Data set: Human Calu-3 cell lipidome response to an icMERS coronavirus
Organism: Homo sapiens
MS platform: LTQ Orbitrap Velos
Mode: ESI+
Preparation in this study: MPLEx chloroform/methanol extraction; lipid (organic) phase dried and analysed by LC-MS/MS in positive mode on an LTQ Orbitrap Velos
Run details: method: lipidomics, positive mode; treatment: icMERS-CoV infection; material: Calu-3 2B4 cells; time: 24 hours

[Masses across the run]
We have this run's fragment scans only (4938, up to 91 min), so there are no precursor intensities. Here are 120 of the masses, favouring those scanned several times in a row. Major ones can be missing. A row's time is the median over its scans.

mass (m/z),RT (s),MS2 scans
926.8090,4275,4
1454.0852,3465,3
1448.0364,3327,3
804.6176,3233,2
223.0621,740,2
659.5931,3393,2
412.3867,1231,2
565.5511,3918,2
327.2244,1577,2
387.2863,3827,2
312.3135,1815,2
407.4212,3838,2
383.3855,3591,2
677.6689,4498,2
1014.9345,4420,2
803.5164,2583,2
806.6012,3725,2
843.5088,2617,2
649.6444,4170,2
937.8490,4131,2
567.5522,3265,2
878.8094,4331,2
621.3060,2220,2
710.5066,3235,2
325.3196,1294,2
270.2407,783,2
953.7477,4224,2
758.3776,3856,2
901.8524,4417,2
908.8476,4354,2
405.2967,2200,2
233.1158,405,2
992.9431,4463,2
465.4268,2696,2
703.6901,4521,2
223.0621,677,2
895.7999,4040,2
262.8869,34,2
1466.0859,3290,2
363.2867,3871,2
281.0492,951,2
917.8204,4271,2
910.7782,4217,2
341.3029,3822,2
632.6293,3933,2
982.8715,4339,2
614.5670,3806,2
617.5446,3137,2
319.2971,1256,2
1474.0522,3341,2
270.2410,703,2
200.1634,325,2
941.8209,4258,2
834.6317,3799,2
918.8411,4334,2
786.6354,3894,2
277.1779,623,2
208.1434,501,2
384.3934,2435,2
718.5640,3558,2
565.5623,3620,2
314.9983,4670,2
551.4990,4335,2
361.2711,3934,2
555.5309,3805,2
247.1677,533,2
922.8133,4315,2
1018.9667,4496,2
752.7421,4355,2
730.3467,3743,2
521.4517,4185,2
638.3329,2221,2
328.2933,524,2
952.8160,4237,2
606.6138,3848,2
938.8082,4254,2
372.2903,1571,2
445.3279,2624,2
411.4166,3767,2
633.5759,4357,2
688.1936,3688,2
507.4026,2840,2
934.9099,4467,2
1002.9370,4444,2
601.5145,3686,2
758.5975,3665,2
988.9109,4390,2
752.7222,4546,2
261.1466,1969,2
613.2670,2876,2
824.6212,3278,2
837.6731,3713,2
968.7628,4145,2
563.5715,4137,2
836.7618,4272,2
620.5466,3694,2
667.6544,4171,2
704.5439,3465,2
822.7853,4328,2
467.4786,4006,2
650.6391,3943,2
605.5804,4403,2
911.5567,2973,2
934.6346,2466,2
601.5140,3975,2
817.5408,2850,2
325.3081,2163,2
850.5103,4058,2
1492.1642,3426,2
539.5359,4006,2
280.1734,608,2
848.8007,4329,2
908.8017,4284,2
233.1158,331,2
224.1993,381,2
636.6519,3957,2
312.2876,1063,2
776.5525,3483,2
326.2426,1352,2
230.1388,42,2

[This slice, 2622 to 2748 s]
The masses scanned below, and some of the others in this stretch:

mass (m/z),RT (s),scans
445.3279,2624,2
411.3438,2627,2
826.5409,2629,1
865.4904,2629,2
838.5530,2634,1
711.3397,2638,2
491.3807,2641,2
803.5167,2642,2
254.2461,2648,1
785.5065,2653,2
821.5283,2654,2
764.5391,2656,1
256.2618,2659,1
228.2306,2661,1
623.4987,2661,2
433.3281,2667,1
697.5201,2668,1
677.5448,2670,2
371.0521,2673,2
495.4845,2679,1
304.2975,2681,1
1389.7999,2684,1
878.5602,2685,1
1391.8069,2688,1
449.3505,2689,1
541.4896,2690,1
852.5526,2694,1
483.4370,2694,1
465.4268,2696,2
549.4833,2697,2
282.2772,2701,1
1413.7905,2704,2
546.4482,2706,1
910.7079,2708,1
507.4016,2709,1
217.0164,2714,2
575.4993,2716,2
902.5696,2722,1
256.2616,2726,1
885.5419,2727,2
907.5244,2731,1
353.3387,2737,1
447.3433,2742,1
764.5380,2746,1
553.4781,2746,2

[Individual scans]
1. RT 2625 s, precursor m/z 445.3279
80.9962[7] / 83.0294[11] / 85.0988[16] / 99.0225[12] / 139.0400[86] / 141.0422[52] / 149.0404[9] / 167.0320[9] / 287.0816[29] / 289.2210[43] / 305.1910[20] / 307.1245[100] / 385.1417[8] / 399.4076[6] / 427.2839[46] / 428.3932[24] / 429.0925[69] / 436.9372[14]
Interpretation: Ion formula probably C28H45O4+. Some main peaks are unassigned, so the spectrum may be mixed.

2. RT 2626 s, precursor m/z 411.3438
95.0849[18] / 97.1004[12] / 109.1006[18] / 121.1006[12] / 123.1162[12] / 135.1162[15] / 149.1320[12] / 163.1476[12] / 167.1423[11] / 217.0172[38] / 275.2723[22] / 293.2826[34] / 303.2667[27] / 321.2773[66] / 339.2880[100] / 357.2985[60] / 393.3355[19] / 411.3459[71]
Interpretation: Ion formula probably C25H47O4+. Estimated probability 0.74.
Assigned peaks:
95.0849 = C7H11+
97.1004 = C7H13+
109.1006 = C8H13+
121.1006 = C9H13+
123.1162 = C9H15+
135.1162 = C10H15+
149.1320 = C11H17+
163.1476 = C12H19+
167.1423 = C11H19O+
275.2723 = C20H35+
293.2826 = C20H37O+
321.2773 = C21H37O2+
339.2880 = C21H39O3+
357.2985 = C21H41O4+
393.3355 = C25H45O3+
411.3459 = C25H47O4+ precursor

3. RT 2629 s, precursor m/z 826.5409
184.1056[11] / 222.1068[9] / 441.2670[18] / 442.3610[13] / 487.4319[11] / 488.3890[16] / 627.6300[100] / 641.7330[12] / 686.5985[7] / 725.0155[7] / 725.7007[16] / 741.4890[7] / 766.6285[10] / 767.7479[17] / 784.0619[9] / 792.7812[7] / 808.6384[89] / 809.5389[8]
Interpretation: Ion formula probably C41H81NO13P+. This ion alone may not settle the call. Some main peaks are unassigned, so the spectrum may be mixed.

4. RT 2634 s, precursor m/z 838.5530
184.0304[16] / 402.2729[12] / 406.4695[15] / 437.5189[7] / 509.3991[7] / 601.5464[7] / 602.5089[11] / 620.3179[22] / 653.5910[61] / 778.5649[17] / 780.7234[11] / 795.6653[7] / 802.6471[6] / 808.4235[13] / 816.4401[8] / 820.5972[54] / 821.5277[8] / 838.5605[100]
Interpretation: Ion formula probably C46H81NO10P+. This scan alone may not settle the call.

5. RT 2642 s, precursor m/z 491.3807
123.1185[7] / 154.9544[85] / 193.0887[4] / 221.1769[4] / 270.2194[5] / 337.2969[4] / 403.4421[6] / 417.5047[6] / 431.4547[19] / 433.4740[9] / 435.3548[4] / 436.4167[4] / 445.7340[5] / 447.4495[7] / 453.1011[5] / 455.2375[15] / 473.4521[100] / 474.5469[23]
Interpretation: Ion formula probably C29H51N2O4+. This scan alone may not settle the call. Some main peaks are unassigned, so the spectrum may be mixed.

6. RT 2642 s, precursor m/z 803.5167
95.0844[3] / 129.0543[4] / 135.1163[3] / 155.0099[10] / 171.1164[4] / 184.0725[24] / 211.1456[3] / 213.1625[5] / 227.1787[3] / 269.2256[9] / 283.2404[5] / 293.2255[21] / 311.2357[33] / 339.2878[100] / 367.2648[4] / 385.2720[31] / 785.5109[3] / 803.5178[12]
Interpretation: Ion formula probably C46H76O9P+.
Assigned peaks:
129.0543 = C6H9O3+
155.0099 = C3H8O5P+
213.1625 = C16H21+
269.2256 = C20H29+
283.2404 = C21H31+
293.2255 = C22H29+
311.2357 = C22H31O+
339.2878 = C21H39O3+
385.2720 = C25H37O3+
803.5178 = C46H76O9P+ precursor

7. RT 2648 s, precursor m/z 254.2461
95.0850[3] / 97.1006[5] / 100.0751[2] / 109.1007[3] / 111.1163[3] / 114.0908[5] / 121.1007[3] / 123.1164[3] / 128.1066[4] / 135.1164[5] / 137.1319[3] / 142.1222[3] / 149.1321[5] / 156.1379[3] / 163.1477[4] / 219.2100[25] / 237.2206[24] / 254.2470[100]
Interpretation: Tentatively the lipid FA 16:1 amide (C16H31NO, [M+H]+). Estimated probability 0.53.
Assigned peaks:
95.0850 = C7H11+
97.1006 = C7H13+
100.0751 = C5H10NO+
109.1007 = C8H13+
111.1163 = C8H15+
114.0908 = C6H12NO+
121.1007 = C9H13+
123.1164 = C9H15+
128.1066 = C7H14NO+
135.1164 = C10H15+
137.1319 = C10H17+
142.1222 = C8H16NO+
156.1379 = C9H18NO+
219.2100 = C16H27+
237.2206 = C16H29O+
254.2470 = C16H32NO+ precursor

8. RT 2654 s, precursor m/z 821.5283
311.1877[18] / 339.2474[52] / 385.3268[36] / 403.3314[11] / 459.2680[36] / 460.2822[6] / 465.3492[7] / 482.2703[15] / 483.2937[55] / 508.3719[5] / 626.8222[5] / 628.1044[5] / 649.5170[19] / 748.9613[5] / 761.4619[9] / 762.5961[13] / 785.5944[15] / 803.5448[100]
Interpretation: Ion formula probably C46H78O10P+. This scan alone may not settle the call.

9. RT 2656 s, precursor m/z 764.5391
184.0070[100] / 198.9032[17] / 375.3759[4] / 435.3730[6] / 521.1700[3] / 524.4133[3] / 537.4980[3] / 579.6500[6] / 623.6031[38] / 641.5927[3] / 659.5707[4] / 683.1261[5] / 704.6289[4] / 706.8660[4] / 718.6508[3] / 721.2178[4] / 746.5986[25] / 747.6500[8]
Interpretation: Ion formula probably C40H79NO10P+.

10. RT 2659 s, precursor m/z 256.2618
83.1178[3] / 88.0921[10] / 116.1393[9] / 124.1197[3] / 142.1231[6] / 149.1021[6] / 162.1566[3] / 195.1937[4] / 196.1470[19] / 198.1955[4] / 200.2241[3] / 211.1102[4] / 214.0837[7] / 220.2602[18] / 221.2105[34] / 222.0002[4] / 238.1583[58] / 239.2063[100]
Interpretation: Ion formula probably C16H34NO+. Some main peaks are unassigned, so the spectrum may be mixed.

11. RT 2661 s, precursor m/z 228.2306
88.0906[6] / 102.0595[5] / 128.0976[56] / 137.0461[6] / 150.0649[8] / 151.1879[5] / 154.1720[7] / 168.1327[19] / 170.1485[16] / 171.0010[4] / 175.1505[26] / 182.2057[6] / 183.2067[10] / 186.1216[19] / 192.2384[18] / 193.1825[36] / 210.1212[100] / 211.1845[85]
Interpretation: Ion formula probably C14H30NO+. This scan alone may not settle the call. Some main peaks are unassigned, so the spectrum may be mixed.

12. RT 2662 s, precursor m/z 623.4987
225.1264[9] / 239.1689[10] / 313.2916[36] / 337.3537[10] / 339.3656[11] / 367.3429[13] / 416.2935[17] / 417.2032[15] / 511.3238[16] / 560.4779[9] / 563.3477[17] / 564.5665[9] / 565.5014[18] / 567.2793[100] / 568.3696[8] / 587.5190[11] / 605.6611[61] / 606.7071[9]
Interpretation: The ion is C41H67O4+. This scan alone may not settle the call.

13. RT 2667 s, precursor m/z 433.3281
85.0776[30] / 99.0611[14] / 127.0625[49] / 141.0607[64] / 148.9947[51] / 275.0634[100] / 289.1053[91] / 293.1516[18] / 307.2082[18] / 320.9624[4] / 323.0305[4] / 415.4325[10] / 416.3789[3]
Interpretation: Ion formula probably C27H45O4+. This scan alone may not settle the call. Some main peaks are unassigned, so the spectrum may be mixed.

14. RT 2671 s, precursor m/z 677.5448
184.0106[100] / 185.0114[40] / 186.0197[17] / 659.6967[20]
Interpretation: Reads as inorganic or metal-containing ion. This scan alone may not settle the call. Estimated probability 0.78.

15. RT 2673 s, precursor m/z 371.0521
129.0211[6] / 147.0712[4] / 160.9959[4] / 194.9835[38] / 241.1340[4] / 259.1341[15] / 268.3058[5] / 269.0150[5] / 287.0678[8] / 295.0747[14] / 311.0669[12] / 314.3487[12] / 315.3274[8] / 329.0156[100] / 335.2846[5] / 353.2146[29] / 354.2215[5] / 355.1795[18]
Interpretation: Reads as metal adduct ion. This scan alone may not settle the call. Estimated probability 0.76.

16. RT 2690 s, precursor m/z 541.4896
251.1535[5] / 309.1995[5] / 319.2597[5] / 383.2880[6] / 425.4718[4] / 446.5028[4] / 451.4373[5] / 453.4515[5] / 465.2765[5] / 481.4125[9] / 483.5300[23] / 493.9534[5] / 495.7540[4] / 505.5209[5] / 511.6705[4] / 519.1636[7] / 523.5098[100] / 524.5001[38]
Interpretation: Ion formula probably C32H65N2O4+. This scan alone may not settle the call. Some main peaks are unassigned, so the spectrum may be mixed.

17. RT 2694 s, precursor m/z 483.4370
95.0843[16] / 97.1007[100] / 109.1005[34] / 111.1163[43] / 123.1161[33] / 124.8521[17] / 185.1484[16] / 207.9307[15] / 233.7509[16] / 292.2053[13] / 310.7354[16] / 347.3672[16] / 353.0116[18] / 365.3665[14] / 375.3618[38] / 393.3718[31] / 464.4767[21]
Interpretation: Ion formula probably C30H59O4+. This scan alone may not settle the call. Estimated probability 0.78.
Assigned peaks:
95.0843 = C7H11+
97.1007 = C7H13+
109.1005 = C8H13+
111.1163 = C8H15+
123.1161 = C9H15+
347.3672 = C25H47+
393.3718 = C26H49O2+
Possible structures for C30H58O4 [M+H]+ (probability):
CCCCCCCCCCC(O)C1CCC(C2CCC(C(O)CCCCCCCCCC)O2)O1: 0.07
CCCCCCCCCCC(O)C1CCC(C2CCC(C(O)CCCC(CCC)CCC)O2)O1: 0.03
CCCC(CCC)CCCC(O)C1CCC(C2CCC(C(O)CCCC(CCC)CCC)O2)O1: 0.03
CCCCCCCCCCCCCCC(O)C1CCC(C2CCC(C(O)CCCCCC)O2)O1: 0.03
something else: 0.84

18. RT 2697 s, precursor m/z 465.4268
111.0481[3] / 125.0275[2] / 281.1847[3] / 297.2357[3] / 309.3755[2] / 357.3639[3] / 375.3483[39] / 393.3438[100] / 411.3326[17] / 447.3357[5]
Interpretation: Ion formula probably C30H57O3+. This ion alone may not settle the call. Some main peaks are unassigned, so the spectrum may be mixed.

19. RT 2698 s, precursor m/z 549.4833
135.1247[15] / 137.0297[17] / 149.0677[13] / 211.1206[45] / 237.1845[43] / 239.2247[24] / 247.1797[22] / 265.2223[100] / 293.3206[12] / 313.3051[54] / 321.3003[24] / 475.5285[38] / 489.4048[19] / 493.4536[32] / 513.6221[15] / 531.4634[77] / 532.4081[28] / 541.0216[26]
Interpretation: The ion is C35H65O4+. This scan alone may not settle the call.

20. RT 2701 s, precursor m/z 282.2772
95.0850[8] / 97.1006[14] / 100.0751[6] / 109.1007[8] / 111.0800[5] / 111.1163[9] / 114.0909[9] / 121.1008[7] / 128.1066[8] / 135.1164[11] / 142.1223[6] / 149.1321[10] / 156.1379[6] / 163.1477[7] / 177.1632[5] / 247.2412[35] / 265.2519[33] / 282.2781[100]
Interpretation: Tentatively the lipid FA 18:1 amide (C18H35NO, [M+H]+). Estimated probability 0.61.
Assigned peaks:
95.0850 = C7H11+
97.1006 = C7H13+
100.0751 = C5H10NO+
109.1007 = C8H13+
111.0800 = C7H11O+
111.1163 = C8H15+
114.0909 = C6H12NO+
121.1008 = C9H13+
128.1066 = C7H14NO+
135.1164 = C10H15+
142.1223 = C8H16NO+
149.1321 = C11H17+
156.1379 = C9H18NO+
247.2412 = C18H31+
265.2519 = C18H33O+
282.2781 = C18H36NO+ precursor

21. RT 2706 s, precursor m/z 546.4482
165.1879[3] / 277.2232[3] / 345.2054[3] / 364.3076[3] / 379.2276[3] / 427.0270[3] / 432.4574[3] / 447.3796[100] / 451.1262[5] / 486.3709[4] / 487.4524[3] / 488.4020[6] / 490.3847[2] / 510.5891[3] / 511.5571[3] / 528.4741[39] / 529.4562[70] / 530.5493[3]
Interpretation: Ion formula probably C34H60NO4+. This scan alone may not settle the call.

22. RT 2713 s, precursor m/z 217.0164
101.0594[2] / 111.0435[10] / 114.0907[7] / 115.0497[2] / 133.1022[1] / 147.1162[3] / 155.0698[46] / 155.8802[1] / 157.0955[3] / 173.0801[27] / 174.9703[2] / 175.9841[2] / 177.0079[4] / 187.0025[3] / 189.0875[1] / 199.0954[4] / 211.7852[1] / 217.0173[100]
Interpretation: Small ions: 111.0435 C6H7O2+.

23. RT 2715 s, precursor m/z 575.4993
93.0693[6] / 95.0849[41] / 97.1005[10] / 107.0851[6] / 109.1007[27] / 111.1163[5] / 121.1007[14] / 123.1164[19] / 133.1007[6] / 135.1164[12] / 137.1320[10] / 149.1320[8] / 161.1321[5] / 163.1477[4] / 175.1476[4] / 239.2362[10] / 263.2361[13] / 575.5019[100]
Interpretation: The ion is C37H67O4+. Estimated probability 0.99.
Assigned peaks:
93.0693 = C7H9+
95.0849 = C7H11+
97.1005 = C7H13+
107.0851 = C8H11+
109.1007 = C8H13+
111.1163 = C8H15+
121.1007 = C9H13+
123.1164 = C9H15+
133.1007 = C10H13+
135.1164 = C10H15+
137.1320 = C10H17+
149.1320 = C11H17+
161.1321 = C12H17+
163.1477 = C12H19+
175.1476 = C13H19+
239.2362 = C16H31O+
263.2361 = C18H31O+
575.5019 = C37H67O4+ precursor

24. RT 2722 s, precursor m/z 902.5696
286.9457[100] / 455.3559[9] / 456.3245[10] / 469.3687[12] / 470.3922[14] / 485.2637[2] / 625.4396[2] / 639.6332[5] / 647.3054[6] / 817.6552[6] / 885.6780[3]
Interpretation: The ion is C47H85NO13P+. This ion alone may not settle the call. Estimated probability 0.91.
Assigned peaks:
456.3245 = C32H42NO+
469.3687 = C34H47N+•

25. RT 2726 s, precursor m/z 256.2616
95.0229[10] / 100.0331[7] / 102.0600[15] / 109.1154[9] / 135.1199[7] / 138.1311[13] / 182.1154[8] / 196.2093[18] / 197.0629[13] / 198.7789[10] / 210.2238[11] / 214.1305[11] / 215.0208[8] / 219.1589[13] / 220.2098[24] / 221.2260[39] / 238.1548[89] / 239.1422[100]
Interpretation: Ion formula probably C16H34NO+. Some main peaks are unassigned, so the spectrum may be mixed.

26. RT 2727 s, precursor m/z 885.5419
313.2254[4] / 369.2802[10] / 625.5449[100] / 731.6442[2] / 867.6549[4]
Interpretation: Likely formula C47H81O13P ([M+H]+, ion C47H82O13P+). This scan alone may not settle the call. Estimated probability 0.92.

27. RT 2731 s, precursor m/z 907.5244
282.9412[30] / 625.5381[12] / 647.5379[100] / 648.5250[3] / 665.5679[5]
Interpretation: Comes out with scan 26, and together they fit one molecule, C47H81O13P, as [M+H]+ there and [M+Na]+ here. So this ion is probably C47H81NaO13P+.

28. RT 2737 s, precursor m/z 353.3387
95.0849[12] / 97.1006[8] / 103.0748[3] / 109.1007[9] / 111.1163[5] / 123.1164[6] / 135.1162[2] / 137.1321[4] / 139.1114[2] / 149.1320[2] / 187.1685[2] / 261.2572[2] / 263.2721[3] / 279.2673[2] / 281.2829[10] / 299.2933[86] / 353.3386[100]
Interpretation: Ion formula probably C23H45O2+. Estimated probability 0.88.
Assigned peaks:
95.0849 = C7H11+
97.1006 = C7H13+
109.1007 = C8H13+
111.1163 = C8H15+
123.1164 = C9H15+
137.1321 = C10H17+
281.2829 = C19H37O+
299.2933 = C19H39O2+
353.3386 = C23H45O2+ precursor

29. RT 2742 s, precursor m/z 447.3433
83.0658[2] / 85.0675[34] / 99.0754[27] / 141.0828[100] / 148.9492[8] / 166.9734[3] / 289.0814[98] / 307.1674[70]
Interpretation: Ion formula probably C28H47O4+. This scan alone may not settle the call. Some main peaks are unassigned, so the spectrum may be mixed.

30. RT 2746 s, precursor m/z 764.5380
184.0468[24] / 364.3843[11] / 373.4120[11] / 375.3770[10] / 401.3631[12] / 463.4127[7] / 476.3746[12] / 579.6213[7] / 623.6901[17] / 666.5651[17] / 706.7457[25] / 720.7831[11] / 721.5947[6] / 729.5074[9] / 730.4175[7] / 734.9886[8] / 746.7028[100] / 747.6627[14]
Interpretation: Ion formula probably C40H79NO10P+. This scan alone may not settle the call. Some main peaks are unassigned, so the spectrum may be mixed.

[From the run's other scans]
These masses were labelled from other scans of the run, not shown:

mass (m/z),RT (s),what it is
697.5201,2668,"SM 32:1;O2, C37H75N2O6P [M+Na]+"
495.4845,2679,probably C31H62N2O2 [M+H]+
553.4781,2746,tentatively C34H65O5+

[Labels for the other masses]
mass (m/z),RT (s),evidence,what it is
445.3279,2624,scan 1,tentatively C28H45O4+ (the spectrum may be mixed)
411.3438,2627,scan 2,tentatively C25H47O4+
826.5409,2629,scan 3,tentatively C41H81NO13P+ (the spectrum may be mixed)
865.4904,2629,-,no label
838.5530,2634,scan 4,tentatively C46H81NO10P+
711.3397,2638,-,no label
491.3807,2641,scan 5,tentatively C29H51N2O4+ (the spectrum may be mixed)
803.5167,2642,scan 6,tentatively C46H76O9P+
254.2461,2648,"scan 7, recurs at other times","tentatively FA 16:1 amide, C16H31NO [M+H]+ (perhaps background, or a peak's tail)"
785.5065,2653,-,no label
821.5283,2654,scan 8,tentatively C46H78O10P+
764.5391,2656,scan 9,tentatively C40H79NO10P+
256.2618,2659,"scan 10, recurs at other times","tentatively C16H34NO+ (the spectrum may be mixed) (perhaps background, or a peak's tail)"
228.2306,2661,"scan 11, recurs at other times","tentatively C14H30NO+ (the spectrum may be mixed) (perhaps background, or a peak's tail)"
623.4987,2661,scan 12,probably C41H67O4+
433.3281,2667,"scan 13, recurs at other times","tentatively C27H45O4+ (the spectrum may be mixed) (perhaps background, or a peak's tail)"
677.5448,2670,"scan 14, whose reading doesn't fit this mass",no label
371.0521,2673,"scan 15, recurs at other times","probably a metal adduct ion (perhaps background, or a peak's tail)"
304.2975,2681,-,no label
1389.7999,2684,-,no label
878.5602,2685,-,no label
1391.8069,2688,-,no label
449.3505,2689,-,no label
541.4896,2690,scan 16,tentatively C32H65N2O4+ (the spectrum may be mixed)
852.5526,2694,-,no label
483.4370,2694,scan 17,tentatively C30H59O4+
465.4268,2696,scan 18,tentatively C30H57O3+ (the spectrum may be mixed)
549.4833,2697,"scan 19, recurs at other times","probably C35H65O4+ (perhaps background, or a peak's tail)"
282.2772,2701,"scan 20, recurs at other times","tentatively FA 18:1 amide, C18H35NO [M+H]+, usually a lab contaminant (perhaps background, or a peak's tail)"
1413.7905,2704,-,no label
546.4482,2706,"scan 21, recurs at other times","tentatively C34H60NO4+ (perhaps background, or a peak's tail)"
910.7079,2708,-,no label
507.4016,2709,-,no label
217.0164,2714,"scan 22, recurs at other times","no label (perhaps background, or a peak's tail)"
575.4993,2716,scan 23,C37H67O4+
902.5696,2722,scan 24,probably C47H85NO13P+
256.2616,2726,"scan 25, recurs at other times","tentatively C16H34NO+ (the spectrum may be mixed) (perhaps background, or a peak's tail)"
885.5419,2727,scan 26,probably C47H81O13P [M+H]+
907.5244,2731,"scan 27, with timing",probably [M+Na]+ of the molecule that gives 885.5419 (C47H81O13P)
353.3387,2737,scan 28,tentatively C23H45O2+
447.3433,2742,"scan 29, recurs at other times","tentatively C28H47O4+ (the spectrum may be mixed) (perhaps background, or a peak's tail)"
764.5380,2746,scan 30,tentatively C40H79NO10P+ (the spectrum may be mixed)

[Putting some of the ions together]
- At 2727 s, 2 masses probably come from one molecule, C47H81O13P: 885.5419 [M+H]+ and 907.5244 [M+Na]+.